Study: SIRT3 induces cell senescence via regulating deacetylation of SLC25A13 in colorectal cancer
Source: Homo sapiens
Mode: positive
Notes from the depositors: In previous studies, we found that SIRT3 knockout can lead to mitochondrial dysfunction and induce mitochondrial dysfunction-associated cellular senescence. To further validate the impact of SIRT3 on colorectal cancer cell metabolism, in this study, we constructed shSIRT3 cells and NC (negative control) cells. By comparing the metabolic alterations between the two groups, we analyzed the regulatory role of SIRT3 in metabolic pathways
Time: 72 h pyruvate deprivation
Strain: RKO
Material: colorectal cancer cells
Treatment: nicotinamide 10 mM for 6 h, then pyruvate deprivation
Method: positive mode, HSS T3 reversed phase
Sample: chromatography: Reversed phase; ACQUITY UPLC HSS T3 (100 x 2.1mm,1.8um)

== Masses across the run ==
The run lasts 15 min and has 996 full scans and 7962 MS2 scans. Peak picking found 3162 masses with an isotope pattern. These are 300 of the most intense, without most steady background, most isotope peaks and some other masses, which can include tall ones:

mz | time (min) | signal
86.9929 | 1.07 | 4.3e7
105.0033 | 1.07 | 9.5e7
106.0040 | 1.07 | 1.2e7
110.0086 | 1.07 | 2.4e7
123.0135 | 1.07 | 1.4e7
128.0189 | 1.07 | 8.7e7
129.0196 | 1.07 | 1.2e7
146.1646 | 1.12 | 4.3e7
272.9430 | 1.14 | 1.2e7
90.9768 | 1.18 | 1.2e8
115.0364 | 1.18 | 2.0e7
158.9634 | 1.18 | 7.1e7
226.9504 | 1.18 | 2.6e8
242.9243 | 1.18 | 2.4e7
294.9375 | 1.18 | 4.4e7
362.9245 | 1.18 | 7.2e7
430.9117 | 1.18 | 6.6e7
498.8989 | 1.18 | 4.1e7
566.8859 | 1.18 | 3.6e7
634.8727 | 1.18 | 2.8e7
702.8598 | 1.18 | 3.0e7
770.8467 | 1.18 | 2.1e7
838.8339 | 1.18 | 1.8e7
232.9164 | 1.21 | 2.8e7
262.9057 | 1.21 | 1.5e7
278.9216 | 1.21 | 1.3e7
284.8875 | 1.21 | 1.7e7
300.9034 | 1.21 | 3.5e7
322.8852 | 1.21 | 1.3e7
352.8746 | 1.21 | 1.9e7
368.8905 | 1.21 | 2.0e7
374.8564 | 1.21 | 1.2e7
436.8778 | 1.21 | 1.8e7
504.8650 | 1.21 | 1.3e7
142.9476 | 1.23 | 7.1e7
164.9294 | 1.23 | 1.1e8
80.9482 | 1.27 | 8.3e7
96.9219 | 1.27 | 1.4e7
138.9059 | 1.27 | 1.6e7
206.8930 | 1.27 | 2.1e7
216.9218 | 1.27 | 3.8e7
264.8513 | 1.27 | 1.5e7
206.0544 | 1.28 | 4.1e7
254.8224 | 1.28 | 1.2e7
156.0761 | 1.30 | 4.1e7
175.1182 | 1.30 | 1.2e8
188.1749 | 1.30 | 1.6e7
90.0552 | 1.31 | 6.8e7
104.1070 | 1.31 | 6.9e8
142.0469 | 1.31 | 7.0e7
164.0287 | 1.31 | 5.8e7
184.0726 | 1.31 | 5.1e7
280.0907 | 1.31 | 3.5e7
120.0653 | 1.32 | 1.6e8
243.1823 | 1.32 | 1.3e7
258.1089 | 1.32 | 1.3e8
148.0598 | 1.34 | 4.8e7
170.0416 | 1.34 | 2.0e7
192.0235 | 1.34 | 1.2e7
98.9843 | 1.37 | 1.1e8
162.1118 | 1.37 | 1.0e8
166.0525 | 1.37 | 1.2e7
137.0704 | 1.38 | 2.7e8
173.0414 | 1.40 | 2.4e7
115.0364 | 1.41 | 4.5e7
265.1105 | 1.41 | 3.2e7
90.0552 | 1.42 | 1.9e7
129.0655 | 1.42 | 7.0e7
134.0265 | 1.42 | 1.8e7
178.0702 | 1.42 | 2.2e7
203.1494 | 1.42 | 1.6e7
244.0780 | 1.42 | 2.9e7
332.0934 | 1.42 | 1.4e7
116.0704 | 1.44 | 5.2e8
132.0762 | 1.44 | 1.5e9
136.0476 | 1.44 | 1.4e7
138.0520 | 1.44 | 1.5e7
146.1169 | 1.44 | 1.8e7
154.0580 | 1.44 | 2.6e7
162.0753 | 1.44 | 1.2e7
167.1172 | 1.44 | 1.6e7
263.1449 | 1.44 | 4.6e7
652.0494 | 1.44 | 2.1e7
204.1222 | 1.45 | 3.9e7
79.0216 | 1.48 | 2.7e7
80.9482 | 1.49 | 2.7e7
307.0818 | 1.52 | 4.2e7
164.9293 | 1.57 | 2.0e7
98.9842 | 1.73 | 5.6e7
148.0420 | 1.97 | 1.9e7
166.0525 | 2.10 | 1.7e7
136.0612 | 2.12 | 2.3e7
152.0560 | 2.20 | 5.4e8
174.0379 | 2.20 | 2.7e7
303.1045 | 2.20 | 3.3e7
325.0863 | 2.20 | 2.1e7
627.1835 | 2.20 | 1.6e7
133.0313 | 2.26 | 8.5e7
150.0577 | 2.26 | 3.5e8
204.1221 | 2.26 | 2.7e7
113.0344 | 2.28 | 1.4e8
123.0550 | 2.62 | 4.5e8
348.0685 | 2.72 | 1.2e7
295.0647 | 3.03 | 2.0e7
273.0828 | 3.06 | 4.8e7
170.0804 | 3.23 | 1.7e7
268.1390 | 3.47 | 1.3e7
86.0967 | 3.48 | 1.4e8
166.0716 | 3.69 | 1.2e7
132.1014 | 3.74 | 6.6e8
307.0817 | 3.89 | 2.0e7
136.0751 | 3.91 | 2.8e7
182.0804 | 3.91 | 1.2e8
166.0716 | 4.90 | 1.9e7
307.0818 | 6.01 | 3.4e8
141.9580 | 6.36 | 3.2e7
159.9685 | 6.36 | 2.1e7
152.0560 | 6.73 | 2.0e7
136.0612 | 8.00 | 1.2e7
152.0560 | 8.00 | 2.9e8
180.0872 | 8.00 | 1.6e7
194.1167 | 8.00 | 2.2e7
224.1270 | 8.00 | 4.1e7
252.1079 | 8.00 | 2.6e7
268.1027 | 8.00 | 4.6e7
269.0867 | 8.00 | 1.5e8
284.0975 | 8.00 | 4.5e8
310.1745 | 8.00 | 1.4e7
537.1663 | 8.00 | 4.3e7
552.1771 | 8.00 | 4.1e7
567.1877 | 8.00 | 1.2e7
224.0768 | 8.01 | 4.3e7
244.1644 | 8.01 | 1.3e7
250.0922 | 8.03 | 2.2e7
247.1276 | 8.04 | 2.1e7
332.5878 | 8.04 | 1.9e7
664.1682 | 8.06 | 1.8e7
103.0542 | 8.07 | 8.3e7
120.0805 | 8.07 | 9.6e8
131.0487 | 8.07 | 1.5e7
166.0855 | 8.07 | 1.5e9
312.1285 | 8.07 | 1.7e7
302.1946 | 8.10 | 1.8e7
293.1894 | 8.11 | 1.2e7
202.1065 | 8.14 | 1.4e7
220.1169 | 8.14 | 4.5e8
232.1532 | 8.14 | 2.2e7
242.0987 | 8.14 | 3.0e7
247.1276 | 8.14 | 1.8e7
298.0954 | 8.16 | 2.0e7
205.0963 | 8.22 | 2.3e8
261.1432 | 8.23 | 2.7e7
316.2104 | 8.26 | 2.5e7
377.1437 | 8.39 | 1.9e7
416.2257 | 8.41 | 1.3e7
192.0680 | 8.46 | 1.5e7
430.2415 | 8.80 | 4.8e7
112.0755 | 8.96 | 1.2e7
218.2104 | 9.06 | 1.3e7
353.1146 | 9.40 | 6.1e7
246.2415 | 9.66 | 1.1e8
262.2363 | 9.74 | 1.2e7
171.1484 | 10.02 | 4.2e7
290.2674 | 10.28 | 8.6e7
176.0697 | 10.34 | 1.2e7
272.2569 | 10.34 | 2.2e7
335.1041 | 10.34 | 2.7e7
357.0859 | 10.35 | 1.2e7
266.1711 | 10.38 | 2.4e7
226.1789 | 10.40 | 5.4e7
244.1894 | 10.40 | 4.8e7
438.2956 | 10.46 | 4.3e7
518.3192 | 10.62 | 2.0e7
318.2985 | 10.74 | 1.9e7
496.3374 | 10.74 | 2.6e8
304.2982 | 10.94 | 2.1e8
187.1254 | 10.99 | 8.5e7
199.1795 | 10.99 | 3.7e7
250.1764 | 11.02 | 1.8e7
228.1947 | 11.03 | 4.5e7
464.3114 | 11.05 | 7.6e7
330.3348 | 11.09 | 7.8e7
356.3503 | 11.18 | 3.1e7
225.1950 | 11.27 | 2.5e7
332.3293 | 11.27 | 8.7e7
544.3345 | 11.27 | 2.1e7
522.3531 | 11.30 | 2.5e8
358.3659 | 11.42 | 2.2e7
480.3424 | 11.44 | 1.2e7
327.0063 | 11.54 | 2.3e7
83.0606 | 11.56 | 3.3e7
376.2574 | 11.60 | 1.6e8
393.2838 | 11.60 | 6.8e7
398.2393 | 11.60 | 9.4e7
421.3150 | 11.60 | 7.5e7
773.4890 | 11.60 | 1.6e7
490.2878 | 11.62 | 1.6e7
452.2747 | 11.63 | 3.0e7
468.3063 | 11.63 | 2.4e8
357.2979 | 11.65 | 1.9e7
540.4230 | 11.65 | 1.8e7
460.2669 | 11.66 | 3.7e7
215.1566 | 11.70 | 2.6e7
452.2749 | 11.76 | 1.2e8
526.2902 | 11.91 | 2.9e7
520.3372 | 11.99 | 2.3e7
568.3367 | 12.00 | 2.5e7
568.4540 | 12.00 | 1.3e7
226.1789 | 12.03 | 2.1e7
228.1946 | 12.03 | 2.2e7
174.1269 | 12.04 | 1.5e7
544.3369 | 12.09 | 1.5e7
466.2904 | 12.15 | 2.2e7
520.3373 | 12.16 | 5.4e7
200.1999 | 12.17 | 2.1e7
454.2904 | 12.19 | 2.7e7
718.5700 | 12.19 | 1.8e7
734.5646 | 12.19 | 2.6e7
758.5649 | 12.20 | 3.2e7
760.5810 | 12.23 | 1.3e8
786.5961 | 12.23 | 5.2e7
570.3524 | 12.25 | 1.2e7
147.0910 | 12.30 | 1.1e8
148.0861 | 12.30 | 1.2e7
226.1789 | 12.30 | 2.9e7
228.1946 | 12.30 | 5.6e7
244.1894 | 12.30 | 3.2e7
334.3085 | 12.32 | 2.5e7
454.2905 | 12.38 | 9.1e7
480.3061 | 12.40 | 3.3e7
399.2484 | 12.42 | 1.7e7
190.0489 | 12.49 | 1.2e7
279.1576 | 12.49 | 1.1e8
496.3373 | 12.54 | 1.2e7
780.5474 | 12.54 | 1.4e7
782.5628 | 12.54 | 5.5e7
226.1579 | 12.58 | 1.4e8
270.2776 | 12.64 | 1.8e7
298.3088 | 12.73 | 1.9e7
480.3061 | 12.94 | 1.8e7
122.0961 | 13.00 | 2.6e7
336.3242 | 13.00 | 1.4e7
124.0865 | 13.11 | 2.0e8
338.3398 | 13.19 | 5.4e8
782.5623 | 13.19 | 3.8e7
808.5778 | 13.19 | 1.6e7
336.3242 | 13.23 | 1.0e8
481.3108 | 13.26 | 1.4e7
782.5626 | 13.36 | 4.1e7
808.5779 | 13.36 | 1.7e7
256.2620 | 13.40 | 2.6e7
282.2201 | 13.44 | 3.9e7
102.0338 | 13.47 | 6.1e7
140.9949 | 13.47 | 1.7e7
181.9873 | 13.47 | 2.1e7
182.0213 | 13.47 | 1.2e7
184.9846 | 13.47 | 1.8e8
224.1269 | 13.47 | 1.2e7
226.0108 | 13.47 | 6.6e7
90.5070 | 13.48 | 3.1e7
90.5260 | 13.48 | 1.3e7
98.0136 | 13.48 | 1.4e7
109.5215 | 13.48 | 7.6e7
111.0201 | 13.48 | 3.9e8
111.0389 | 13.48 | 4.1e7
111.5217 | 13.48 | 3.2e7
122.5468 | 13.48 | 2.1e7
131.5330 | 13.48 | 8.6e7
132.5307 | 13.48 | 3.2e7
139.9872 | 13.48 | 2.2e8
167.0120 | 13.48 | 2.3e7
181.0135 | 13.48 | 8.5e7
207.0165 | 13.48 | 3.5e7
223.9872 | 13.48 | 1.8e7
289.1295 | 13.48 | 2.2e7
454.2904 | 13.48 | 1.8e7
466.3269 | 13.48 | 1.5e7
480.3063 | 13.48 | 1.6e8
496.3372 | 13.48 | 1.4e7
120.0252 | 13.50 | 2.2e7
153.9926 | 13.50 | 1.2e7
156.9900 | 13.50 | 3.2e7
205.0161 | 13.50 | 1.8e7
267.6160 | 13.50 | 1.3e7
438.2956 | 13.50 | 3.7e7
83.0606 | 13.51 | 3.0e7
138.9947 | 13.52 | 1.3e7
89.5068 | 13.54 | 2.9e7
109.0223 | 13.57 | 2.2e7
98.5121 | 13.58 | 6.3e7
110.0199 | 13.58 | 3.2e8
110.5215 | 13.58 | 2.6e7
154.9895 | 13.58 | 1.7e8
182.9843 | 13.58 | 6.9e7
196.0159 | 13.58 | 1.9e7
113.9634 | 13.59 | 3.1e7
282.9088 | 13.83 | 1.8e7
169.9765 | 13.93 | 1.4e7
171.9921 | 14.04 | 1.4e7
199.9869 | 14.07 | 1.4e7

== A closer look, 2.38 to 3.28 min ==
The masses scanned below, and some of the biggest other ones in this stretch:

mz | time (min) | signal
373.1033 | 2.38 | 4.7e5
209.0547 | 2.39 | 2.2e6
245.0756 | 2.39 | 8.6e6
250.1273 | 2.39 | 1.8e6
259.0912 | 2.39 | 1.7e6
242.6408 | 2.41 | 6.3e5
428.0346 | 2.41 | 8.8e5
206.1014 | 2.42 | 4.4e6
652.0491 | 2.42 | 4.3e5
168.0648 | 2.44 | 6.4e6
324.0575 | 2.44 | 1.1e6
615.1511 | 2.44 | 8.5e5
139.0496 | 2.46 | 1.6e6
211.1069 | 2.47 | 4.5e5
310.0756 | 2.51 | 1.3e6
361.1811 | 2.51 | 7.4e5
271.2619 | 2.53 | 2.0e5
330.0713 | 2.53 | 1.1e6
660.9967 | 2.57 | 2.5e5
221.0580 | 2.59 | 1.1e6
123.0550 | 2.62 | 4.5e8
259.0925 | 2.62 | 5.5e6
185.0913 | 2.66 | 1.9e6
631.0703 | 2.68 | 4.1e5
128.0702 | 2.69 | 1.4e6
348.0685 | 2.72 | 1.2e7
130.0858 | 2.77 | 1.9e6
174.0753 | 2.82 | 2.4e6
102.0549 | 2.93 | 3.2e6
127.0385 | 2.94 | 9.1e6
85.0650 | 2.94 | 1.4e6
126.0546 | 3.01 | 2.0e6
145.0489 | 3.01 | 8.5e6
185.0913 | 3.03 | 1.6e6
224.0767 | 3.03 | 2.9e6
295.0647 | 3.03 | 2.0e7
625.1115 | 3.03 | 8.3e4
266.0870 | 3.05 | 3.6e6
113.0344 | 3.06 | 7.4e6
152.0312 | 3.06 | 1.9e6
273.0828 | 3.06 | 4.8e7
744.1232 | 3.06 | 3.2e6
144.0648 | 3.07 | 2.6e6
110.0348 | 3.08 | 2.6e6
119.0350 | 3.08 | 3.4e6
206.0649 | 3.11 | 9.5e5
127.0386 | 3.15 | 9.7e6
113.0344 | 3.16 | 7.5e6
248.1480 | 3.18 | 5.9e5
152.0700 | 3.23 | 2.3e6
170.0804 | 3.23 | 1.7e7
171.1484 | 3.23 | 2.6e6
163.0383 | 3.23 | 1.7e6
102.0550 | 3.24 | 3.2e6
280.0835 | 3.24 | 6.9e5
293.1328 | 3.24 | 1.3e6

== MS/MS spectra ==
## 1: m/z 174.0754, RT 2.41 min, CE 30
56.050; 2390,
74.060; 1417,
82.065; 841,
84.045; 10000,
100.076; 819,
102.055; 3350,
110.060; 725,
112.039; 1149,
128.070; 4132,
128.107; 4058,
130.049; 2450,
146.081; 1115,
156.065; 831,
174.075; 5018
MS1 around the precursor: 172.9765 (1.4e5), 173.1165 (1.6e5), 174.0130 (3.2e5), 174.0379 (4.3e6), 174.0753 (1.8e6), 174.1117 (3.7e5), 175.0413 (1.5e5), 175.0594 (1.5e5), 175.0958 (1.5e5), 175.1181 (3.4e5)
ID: The ion is C7H12NO4+. (p = 1.00). Likely class: Carboxylic acids and derivatives.
Possible structures for C7H13NO5 [M+H-H2O]+ (probability): N-lactoylthreonine, CC(O)C(=O)NC(C(=O)O)C(C)O 0.40 | CC(NC(C(=O)O)C(C)O)C(=O)O 0.07 | not listed 0.53
Assigned peaks: 174.075 C7H12NO4+ (precursor) | 156.065 C7H10NO3+ | 146.081 C6H12NO3+ | 130.049 C5H8NO3+ | 128.070 C6H10NO2+ | 112.039 C5H6NO2+ | 110.060 C6H8NO+ | 102.055 C4H8NO2+ | 100.076 C5H10NO+ | 84.045 C4H6NO+ | 82.065 C5H8N+ | 74.060 C3H8NO+ | 56.050 C3H6N+

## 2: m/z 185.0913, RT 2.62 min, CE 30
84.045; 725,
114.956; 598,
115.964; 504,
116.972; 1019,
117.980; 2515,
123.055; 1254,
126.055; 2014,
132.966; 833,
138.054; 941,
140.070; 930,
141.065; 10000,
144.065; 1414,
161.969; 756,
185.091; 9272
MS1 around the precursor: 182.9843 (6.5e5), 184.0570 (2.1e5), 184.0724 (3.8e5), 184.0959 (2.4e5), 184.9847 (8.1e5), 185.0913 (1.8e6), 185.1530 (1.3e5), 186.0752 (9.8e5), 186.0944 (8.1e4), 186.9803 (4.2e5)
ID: Ion formula probably C8H13N2O3+. (p = 0.52).
Assigned peaks: 185.091 C8H13N2O3+ (precursor) | 144.065 C6H10NO3+ | 141.065 C6H9N2O2+ | 140.070 C7H10NO2+ | 138.054 C7H8NO2+ | 126.055 C6H8NO2+ | 123.055 C6H7N2O+ | 84.045 C4H6NO+

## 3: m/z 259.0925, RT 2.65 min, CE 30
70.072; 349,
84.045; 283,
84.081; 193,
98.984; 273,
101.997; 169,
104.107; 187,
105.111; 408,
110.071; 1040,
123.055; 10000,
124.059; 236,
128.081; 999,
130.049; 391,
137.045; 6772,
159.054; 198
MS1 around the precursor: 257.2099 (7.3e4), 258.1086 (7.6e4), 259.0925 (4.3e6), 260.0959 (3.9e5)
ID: Low-mass fragments fit 137.045 C5H5N4O+, 128.081 C5H10N3O+, 123.055 C6H7N2O+, 110.071 C5H8N3+. Tentative formulas, best first: C11H11N6O2+ 0.31.

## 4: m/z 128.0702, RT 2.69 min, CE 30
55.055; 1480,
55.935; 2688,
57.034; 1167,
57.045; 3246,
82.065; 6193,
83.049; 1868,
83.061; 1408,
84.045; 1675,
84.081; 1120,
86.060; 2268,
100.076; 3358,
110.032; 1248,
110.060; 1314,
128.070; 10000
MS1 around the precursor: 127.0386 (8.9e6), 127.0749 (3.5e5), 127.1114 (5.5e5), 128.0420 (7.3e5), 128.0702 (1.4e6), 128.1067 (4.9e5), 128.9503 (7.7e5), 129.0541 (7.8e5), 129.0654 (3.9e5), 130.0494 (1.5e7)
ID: The ion is C6H10NO2+. May be an in-source fragment. (p = 0.92).
Assigned peaks: 128.070 C6H10NO2+ (precursor) | 110.060 C6H8NO+ | 100.076 C5H10NO+ | 86.060 C4H8NO+ | 84.081 C5H10N+ | 84.045 C4H6NO+ | 83.049 C5H7O+ | 82.065 C5H8N+ | 57.034 C3H5O+ | 55.055 C4H7+

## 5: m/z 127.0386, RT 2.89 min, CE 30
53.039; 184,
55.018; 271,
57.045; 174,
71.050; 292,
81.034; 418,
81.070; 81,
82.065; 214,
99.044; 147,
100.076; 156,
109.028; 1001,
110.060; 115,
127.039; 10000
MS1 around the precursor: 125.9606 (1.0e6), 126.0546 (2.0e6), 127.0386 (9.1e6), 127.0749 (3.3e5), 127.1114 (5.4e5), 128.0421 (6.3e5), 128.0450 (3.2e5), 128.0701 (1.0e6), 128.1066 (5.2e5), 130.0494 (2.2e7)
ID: The ion is C6H7O3+. (p = 1.00).
Assigned peaks: 127.039 C6H7O3+ (precursor) | 109.028 C6H5O2+ | 99.044 C5H7O2+ | 81.034 C5H5O+ | 71.050 C4H7O+ | 55.018 C3H3O+ | 53.039 C4H5+

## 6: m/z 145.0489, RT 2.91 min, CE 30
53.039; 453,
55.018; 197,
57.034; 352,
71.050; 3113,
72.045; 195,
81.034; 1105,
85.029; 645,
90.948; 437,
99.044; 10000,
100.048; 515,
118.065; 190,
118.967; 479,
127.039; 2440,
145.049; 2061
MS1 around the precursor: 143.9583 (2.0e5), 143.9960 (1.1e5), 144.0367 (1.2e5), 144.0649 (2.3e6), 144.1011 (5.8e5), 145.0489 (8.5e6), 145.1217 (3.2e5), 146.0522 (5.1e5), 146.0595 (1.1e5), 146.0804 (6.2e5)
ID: The ion is C6H9O4+. (p = 1.00).
Assigned peaks: 145.049 C6H9O4+ (precursor) | 127.039 C6H7O3+ | 99.044 C5H7O2+ | 85.029 C4H5O2+ | 81.034 C5H5O+ | 71.050 C4H7O+ | 53.039 C4H5+

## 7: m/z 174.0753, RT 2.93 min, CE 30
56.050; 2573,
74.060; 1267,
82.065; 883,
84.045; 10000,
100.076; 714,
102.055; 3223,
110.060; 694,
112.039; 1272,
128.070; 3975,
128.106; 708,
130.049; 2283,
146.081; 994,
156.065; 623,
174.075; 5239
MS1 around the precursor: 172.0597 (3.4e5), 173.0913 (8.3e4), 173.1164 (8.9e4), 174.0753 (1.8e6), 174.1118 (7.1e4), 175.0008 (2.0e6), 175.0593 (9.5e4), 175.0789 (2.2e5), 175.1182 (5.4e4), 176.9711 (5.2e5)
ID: The ion is C7H12NO4+. (p = 1.00).
Possible structures for C7H13NO5 [M+H-H2O]+ (probability): N-lactoylthreonine, CC(O)C(=O)NC(C(=O)O)C(C)O 0.40 | CC(NC(C(=O)O)C(C)O)C(=O)O 0.07 | not listed 0.53
Assigned peaks: 174.075 C7H12NO4+ (precursor) | 156.065 C7H10NO3+ | 146.081 C6H12NO3+ | 130.049 C5H8NO3+ | 128.070 C6H10NO2+ | 112.039 C5H6NO2+ | 110.060 C6H8NO+ | 102.055 C4H8NO2+ | 100.076 C5H10NO+ | 84.045 C4H6NO+ | 82.065 C5H8N+ | 74.060 C3H8NO+ | 56.050 C3H6N+

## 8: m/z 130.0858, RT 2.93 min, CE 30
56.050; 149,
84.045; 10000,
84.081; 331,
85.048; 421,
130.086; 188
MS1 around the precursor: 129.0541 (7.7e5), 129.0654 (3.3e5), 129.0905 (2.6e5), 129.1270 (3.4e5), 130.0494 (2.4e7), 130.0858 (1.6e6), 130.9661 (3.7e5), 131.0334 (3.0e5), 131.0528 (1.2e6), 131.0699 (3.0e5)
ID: Ion C6H12NO2+, likely [M+H]+ of C6H11NO2; structure open. (p = 0.92). Likely class: Carboxylic acids and derivatives.
Possible structures for C6H11NO2 [M+H]+ (probability): Pipecolic acid, O=C(O)C1CCCCN1 0.44 | not listed 0.56
Assigned peaks: 130.086 C6H12NO2+ (precursor) | 84.045 C4H6NO+

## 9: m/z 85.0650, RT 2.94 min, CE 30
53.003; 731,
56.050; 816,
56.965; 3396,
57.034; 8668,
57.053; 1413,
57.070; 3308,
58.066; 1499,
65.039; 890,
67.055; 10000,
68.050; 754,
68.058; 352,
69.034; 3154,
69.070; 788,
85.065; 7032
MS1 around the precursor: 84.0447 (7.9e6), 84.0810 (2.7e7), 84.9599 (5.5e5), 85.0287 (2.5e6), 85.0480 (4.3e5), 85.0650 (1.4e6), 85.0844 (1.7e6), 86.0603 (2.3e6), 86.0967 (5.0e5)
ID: Ion formula probably C5H9O+. (p = 0.87) The spectrum may be mixed.
Possible structures for C5H8O [M+H]+ (probability): Ethyl vinyl ketone, C=CC(=O)CC 0.17 | 2,3-dimethylcyclopropan-1-one, CC1C(=O)C1C 0.09 | 4-Penten-2-one, C=CCC(C)=O 0.06 | [(1S,3R)-2-bicyclo[1.1.0]butanyl]methanol, OCC1C2CC12 0.06 | 5-methyl-2,3-dihydrofuran, CC1=CCCO1 0.04 | not listed 0.58
Assigned peaks: 85.065 C5H9O+ (precursor) | 69.034 C4H5O+ | 67.055 C5H7+ | 57.070 C4H9+ | 57.034 C3H5O+

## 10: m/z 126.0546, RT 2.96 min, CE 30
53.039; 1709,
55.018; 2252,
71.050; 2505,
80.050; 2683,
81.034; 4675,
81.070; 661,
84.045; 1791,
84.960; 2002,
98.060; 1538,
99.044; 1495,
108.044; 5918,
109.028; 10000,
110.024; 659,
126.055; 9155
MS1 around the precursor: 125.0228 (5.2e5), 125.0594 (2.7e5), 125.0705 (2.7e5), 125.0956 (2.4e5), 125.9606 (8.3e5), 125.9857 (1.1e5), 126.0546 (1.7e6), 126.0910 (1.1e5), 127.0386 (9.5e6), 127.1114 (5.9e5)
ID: The ion is C6H8NO2+. May be an in-source fragment. (p = 0.99).
Assigned peaks: 126.055 C6H8NO2+ (precursor) | 110.024 C5H4NO2+ | 109.028 C6H5O2+ | 108.044 C6H6NO+ | 99.044 C5H7O2+ | 98.060 C5H8NO+ | 84.045 C4H6NO+ | 81.034 C5H5O+ | 80.050 C5H6N+ | 71.050 C4H7O+ | 55.018 C3H3O+ | 53.039 C4H5+

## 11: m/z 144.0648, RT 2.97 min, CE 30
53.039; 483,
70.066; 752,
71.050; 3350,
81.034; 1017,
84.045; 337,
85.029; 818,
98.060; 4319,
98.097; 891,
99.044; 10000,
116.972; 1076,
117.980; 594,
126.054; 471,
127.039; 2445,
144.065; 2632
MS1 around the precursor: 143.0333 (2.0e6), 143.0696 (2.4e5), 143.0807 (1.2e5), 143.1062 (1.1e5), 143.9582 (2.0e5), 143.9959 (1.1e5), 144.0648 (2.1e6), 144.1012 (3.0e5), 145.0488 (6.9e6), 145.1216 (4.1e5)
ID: The ion is C6H10NO3+. May be an in-source fragment. (p = 1.00).
Assigned peaks: 144.065 C6H10NO3+ (precursor) | 127.039 C6H7O3+ | 99.044 C5H7O2+ | 85.029 C4H5O2+ | 81.034 C5H5O+ | 71.050 C4H7O+ | 53.039 C4H5+

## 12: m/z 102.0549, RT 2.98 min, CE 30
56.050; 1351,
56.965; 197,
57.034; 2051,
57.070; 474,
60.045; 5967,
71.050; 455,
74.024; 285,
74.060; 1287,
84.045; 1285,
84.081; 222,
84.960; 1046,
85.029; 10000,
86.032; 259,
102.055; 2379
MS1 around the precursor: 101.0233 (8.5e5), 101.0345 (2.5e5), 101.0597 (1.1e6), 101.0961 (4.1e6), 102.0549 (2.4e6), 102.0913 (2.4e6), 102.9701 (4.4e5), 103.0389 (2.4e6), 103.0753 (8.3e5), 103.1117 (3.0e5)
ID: The ion is C4H8NO2+. (p = 0.99).
Assigned peaks: 102.055 C4H8NO2+ (precursor) | 85.029 C4H5O2+ | 84.045 C4H6NO+ | 74.060 C3H8NO+ | 60.045 C2H6NO+ | 57.034 C3H5O+ | 56.050 C3H6N+

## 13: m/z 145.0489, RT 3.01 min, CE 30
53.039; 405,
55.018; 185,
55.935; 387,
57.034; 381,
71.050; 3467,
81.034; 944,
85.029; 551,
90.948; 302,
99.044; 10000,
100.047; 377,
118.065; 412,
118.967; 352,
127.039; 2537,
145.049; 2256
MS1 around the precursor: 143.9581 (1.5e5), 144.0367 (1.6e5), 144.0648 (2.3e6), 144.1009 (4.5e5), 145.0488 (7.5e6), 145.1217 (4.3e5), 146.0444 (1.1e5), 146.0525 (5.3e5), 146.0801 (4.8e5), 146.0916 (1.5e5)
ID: The ion is C6H9O4+. (p = 1.00).
Assigned peaks: 145.049 C6H9O4+ (precursor) | 127.039 C6H7O3+ | 99.044 C5H7O2+ | 85.029 C4H5O2+ | 81.034 C5H5O+ | 71.050 C4H7O+ | 53.039 C4H5+

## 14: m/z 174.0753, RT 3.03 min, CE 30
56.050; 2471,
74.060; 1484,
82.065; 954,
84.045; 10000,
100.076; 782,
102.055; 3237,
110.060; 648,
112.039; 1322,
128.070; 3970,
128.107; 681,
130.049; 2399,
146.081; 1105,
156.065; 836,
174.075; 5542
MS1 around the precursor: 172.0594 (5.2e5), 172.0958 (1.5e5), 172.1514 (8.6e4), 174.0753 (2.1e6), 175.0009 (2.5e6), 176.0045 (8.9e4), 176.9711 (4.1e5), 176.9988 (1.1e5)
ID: The ion is C7H12NO4+. (p = 1.00).
Possible structures for C7H13NO5 [M+H-H2O]+ (probability): N-lactoylthreonine, CC(O)C(=O)NC(C(=O)O)C(C)O 0.40 | CC(NC(C(=O)O)C(C)O)C(=O)O 0.07 | not listed 0.53
Assigned peaks: 174.075 C7H12NO4+ (precursor) | 156.065 C7H10NO3+ | 146.081 C6H12NO3+ | 130.049 C5H8NO3+ | 128.070 C6H10NO2+ | 112.039 C5H6NO2+ | 110.060 C6H8NO+ | 102.055 C4H8NO2+ | 100.076 C5H10NO+ | 84.045 C4H6NO+ | 82.065 C5H8N+ | 74.060 C3H8NO+ | 56.050 C3H6N+

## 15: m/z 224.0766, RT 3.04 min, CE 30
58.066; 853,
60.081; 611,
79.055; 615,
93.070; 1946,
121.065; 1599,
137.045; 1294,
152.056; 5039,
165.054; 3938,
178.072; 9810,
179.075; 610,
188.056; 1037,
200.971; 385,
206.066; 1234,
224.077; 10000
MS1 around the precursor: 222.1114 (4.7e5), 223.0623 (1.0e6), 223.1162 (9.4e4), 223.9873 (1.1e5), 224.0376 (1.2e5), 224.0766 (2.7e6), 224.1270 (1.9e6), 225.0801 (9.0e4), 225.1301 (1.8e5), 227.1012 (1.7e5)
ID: Ion formula probably C8H10N5O3+. (p = 0.60).
Possible structures for C8H9N5O3 [M+H]+ (probability): CC(O)C(=O)Nc1nc2nc[nH]c2c(=O)[nH]1 (in silico) 0.13 | not listed 0.87
Assigned peaks: 224.077 C8H10N5O3+ (precursor) | 206.066 C8H8N5O2+ | 188.056 C8H6N5O+ | 178.072 C7H8N5O+ | 165.054 C7H7N3O2+• | 152.056 C5H6N5O+ | 137.045 C5H5N4O+

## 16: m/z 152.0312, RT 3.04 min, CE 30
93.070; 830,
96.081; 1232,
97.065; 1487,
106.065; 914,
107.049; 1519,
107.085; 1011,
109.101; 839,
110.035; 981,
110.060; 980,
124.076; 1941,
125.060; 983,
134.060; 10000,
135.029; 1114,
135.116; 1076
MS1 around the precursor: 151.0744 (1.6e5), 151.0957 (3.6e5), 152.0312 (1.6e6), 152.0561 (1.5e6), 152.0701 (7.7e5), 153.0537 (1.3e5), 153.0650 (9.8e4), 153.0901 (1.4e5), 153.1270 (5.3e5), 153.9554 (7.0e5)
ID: Ion formula probably C5H7NNaO3+. This ion alone may not settle the call. The spectrum may be mixed.

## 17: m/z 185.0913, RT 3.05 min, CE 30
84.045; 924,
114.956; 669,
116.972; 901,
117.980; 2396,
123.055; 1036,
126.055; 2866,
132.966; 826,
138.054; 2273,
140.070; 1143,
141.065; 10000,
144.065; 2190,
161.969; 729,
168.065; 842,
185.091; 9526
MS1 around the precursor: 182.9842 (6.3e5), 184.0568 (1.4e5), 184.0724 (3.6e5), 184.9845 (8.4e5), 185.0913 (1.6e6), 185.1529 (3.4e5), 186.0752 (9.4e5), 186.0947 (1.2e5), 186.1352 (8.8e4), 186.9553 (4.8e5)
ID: Ion formula probably C8H13N2O3+. (p = 0.52).
Assigned peaks: 185.091 C8H13N2O3+ (precursor) | 168.065 C8H10NO3+ | 144.065 C6H10NO3+ | 141.065 C6H9N2O2+ | 140.070 C7H10NO2+ | 138.054 C7H8NO2+ | 126.055 C6H8NO2+ | 123.055 C6H7N2O+ | 84.045 C4H6NO+

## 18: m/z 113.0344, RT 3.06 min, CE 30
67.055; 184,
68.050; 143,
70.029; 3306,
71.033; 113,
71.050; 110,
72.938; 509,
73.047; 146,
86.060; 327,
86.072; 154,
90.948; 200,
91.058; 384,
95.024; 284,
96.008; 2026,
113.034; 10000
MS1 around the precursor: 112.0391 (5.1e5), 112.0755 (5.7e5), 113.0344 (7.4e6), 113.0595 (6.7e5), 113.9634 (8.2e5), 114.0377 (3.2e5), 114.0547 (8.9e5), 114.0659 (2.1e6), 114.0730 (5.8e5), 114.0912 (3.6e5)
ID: Uracil, C4H4N2O2, [M+H]+, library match (level 2). SMILES O=c1cc[nH]c(=O)[nH]1.
Assigned peaks: 113.034 C4H5N2O2+ (precursor) | 96.008 C4H2NO2+ | 95.024 C4H3N2O+ | 70.029 C3H4NO+

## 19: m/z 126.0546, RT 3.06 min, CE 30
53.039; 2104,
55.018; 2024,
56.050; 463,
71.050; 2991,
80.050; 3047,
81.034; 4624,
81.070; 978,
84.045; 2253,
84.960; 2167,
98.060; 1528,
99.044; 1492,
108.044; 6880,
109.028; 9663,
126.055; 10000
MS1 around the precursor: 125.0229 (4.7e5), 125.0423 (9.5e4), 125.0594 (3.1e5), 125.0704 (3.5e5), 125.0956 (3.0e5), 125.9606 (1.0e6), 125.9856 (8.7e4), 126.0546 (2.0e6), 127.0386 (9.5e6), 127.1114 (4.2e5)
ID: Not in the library, but it fragments like Thymine (Cc1cnc(O)nc1O) offset by -0.9952 = +CH -N. 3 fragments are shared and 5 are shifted. So [M+H]+ of C6H7NO2. Treat the relationship as a lead only.
Assigned peaks: 126.055 C6H8NO2+ (precursor) | 109.028 C6H5O2+ | 108.044 C6H6NO+ | 84.045 C4H6NO+ | 81.034 C5H5O+ | 80.050 C5H6N+ | 56.050 C3H6N+ | 53.039 C4H5+

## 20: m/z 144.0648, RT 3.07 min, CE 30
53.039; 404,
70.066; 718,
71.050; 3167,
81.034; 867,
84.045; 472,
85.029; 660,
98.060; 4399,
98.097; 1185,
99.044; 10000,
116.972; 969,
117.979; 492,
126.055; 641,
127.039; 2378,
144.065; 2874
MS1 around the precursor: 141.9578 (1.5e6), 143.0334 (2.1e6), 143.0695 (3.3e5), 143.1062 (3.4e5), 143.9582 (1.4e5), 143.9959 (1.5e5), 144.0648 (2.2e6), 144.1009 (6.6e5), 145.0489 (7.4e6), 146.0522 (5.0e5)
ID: The ion is C6H10NO3+. May be an in-source fragment. (p = 1.00).
Assigned peaks: 144.065 C6H10NO3+ (precursor) | 127.039 C6H7O3+ | 99.044 C5H7O2+ | 85.029 C4H5O2+ | 81.034 C5H5O+ | 71.050 C4H7O+ | 53.039 C4H5+

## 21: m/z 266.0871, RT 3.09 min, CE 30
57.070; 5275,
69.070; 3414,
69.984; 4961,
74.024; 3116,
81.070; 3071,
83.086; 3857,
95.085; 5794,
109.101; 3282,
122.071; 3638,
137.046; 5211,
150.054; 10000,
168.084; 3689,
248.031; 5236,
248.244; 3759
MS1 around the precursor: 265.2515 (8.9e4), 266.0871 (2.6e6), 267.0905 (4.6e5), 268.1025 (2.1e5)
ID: Ion C10H12N5O4+; neutral C10H11N5O4, RDBE 8; structure open.
Assigned peaks: 150.054 C8H8NO2+ | 137.046 C5H5N4O+ | 122.071 C6H8N3+ | 95.085 C7H11+ | 81.070 C6H9+ | 74.024 C2H4NO2+ | 69.070 C5H9+ | 57.070 C4H9+

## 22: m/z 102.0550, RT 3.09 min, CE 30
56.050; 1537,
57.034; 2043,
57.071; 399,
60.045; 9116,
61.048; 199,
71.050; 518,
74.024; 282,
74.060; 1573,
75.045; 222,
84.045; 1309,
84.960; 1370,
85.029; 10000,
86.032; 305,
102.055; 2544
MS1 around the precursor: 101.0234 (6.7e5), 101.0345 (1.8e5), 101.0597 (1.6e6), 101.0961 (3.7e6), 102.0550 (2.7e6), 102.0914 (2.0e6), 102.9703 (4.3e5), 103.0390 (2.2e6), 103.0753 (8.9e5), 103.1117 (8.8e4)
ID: The ion is C4H8NO2+. (p = 0.99).
Assigned peaks: 102.055 C4H8NO2+ (precursor) | 85.029 C4H5O2+ | 84.045 C4H6NO+ | 74.060 C3H8NO+ | 60.045 C2H6NO+ | 57.034 C3H5O+ | 56.050 C3H6N+

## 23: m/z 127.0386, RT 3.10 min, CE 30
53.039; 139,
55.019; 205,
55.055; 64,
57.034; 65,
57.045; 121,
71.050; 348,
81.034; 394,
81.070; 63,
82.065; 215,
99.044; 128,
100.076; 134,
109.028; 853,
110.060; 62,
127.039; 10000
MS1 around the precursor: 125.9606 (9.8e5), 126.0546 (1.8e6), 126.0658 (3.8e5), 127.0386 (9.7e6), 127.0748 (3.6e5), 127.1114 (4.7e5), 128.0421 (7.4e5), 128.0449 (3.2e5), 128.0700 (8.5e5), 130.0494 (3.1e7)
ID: The ion is C6H7O3+. (p = 1.00).
Assigned peaks: 127.039 C6H7O3+ (precursor) | 109.028 C6H5O2+ | 99.044 C5H7O2+ | 81.034 C5H5O+ | 71.050 C4H7O+ | 57.034 C3H5O+ | 55.055 C4H7+ | 55.019 C3H3O+ | 53.039 C4H5+

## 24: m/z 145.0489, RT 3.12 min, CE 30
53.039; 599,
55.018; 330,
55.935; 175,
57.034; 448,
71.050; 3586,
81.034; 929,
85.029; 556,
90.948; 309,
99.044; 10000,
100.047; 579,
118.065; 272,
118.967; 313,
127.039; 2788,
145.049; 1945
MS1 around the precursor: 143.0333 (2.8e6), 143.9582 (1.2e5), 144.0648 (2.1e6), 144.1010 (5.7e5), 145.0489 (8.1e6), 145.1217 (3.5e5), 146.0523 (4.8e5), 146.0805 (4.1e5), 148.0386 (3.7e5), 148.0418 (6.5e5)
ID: The ion is C6H9O4+. (p = 1.00).
Assigned peaks: 145.049 C6H9O4+ (precursor) | 127.039 C6H7O3+ | 99.044 C5H7O2+ | 85.029 C4H5O2+ | 81.034 C5H5O+ | 71.050 C4H7O+ | 57.034 C3H5O+ | 53.039 C4H5+

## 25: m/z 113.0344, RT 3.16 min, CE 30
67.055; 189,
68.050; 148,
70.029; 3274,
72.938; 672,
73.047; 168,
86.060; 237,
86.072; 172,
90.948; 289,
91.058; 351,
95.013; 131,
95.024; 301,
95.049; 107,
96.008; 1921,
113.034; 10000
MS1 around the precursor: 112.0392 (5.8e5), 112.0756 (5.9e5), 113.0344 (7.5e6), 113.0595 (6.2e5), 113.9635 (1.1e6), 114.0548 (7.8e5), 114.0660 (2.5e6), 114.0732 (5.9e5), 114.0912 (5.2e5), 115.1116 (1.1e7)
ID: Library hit: Uracil; C4H4N2O2; [M+H]+; O=c1cc[nH]c(=O)[nH]1.
Assigned peaks: 113.034 C4H5N2O2+ (precursor) | 96.008 C4H2NO2+ | 95.024 C4H3N2O+ | 70.029 C3H4NO+

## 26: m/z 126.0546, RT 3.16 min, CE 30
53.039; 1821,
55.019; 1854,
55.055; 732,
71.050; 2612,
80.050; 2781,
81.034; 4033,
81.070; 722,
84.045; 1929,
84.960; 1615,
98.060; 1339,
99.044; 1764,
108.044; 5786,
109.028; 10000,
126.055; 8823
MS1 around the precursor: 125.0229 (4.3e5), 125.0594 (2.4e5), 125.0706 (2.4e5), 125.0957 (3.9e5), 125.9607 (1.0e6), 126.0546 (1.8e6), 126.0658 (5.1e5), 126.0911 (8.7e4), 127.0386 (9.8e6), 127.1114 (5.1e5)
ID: The ion is C6H8NO2+. May be an in-source fragment. (p = 0.99).
Assigned peaks: 126.055 C6H8NO2+ (precursor) | 109.028 C6H5O2+ | 108.044 C6H6NO+ | 99.044 C5H7O2+ | 98.060 C5H8NO+ | 84.045 C4H6NO+ | 81.034 C5H5O+ | 80.050 C5H6N+ | 71.050 C4H7O+ | 55.055 C4H7+ | 55.019 C3H3O+ | 53.039 C4H5+

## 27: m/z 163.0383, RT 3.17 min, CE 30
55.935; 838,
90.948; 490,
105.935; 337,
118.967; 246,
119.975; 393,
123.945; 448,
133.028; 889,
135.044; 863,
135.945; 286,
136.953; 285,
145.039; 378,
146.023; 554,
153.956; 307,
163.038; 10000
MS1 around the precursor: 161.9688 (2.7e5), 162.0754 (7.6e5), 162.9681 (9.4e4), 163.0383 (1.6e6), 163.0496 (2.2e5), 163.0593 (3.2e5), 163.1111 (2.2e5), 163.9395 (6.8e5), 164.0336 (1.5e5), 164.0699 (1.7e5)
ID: The ion is C9H7O3+.

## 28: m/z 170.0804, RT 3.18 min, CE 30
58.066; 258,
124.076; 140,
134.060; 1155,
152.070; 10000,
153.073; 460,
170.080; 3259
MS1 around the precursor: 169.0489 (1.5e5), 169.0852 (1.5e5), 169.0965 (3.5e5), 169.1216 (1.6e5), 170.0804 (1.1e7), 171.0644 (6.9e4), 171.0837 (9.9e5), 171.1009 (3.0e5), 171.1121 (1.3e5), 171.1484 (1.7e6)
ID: [M+H]+ of C8H11NO3: pyridoxine, Cc1ncc(CO)c(CO)c1O. (p = 0.90). Likely class: Pyridines and derivatives.
Possible structures for C8H11NO3 [M+H]+ (probability): pyridoxine, Cc1ncc(CO)c(CO)c1O 0.90 | not listed 0.10
Assigned peaks: 170.080 C8H12NO3+ (precursor) | 152.070 C8H10NO2+ | 134.060 C8H8NO+

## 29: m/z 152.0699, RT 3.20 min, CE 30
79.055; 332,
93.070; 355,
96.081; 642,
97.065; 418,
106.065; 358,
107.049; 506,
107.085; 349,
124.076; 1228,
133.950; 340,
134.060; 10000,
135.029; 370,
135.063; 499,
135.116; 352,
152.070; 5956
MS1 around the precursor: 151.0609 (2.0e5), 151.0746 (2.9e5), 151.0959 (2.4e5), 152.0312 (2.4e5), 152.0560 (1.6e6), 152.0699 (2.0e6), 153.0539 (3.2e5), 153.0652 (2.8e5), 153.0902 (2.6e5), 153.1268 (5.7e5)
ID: Elutes with scan 28, and together they fit one molecule, C8H11NO3, as [M+H]+ there and [M+H-H2O]+ here. That would make the ion C8H10NO2+.
Assigned peaks: 152.070 C8H10NO2+ (precursor) | 134.060 C8H8NO+ | 124.076 C7H10NO+ | 107.049 C7H7O+ | 97.065 C6H9O+ | 96.081 C6H10N+

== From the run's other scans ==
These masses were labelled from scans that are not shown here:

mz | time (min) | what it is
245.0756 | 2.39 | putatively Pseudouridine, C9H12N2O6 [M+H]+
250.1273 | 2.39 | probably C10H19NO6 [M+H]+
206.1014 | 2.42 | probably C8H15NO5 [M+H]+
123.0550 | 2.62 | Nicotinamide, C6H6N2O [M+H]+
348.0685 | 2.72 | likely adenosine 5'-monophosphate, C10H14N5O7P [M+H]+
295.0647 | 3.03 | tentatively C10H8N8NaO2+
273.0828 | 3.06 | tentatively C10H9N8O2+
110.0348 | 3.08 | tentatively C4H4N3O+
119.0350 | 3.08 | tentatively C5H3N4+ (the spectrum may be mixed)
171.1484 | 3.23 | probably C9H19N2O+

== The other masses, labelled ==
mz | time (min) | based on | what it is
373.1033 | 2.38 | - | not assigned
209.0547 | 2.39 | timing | probably [M+H-2H2O]+ of the molecule that gives 245.0756 (putatively Pseudouridine)
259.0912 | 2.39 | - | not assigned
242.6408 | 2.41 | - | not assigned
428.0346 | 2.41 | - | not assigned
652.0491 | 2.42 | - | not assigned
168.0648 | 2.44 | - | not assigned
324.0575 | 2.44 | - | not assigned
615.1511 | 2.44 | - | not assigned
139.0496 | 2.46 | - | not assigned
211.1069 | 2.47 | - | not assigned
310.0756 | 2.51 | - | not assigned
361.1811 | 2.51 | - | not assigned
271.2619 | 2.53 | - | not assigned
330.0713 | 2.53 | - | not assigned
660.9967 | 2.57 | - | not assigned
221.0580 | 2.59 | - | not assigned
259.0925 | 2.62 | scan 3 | not assigned
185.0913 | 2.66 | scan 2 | tentatively C8H13N2O3+
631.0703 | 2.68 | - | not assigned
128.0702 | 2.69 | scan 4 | C6H10NO2+
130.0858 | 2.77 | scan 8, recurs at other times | probably C6H11NO2 [M+H]+ (perhaps background, or a peak's tail)
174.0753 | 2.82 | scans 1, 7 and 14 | C7H12NO4+
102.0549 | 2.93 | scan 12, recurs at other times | C4H8NO2+ (perhaps background, or a peak's tail)
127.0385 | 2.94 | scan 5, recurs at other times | C6H7O3+ (perhaps background, or a peak's tail)
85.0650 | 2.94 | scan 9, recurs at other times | tentatively C5H9O+ (the spectrum may be mixed) (perhaps background, or a peak's tail)
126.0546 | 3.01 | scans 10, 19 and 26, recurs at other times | probably C6H7NO2 [M+H]+ (perhaps background, or a peak's tail)
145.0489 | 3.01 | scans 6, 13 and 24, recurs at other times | C6H9O4+ (perhaps background, or a peak's tail)
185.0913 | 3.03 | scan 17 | tentatively C8H13N2O3+
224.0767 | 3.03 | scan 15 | tentatively C8H10N5O3+
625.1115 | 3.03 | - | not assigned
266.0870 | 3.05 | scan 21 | C10H12N5O4+
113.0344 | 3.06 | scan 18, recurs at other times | putatively Uracil, C4H4N2O2 [M+H]+ (perhaps background, or a peak's tail)
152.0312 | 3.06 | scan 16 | tentatively C5H7NNaO3+ (the spectrum may be mixed)
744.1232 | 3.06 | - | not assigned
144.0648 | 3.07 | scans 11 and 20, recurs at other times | C6H10NO3+ (perhaps background, or a peak's tail)
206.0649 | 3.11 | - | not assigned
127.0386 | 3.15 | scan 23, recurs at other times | C6H7O3+ (perhaps background, or a peak's tail)
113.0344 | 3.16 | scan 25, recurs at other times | putatively Uracil, C4H4N2O2 [M+H]+ (perhaps background, or a peak's tail)
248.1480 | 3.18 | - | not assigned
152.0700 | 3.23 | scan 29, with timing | probably [M+H-H2O]+ of the molecule that gives 170.0804 (pyridoxine)
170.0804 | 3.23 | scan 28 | pyridoxine, C8H11NO3 [M+H]+
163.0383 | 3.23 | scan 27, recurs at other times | probably C9H7O3+ (perhaps background, or a peak's tail)
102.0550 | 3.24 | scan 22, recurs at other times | C4H8NO2+ (perhaps background, or a peak's tail)
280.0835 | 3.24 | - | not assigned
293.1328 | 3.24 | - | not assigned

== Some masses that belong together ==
- At 2.39 min, 2 masses probably come from one molecule, putatively Pseudouridine (C9H12N2O6): 245.0756 [M+H]+ and 209.0547 [M+H-2H2O]+.
- At 3.23 min, 2 masses probably come from one molecule, pyridoxine (C8H11NO3): 170.0804 [M+H]+ and 152.0700 [M+H-H2O]+.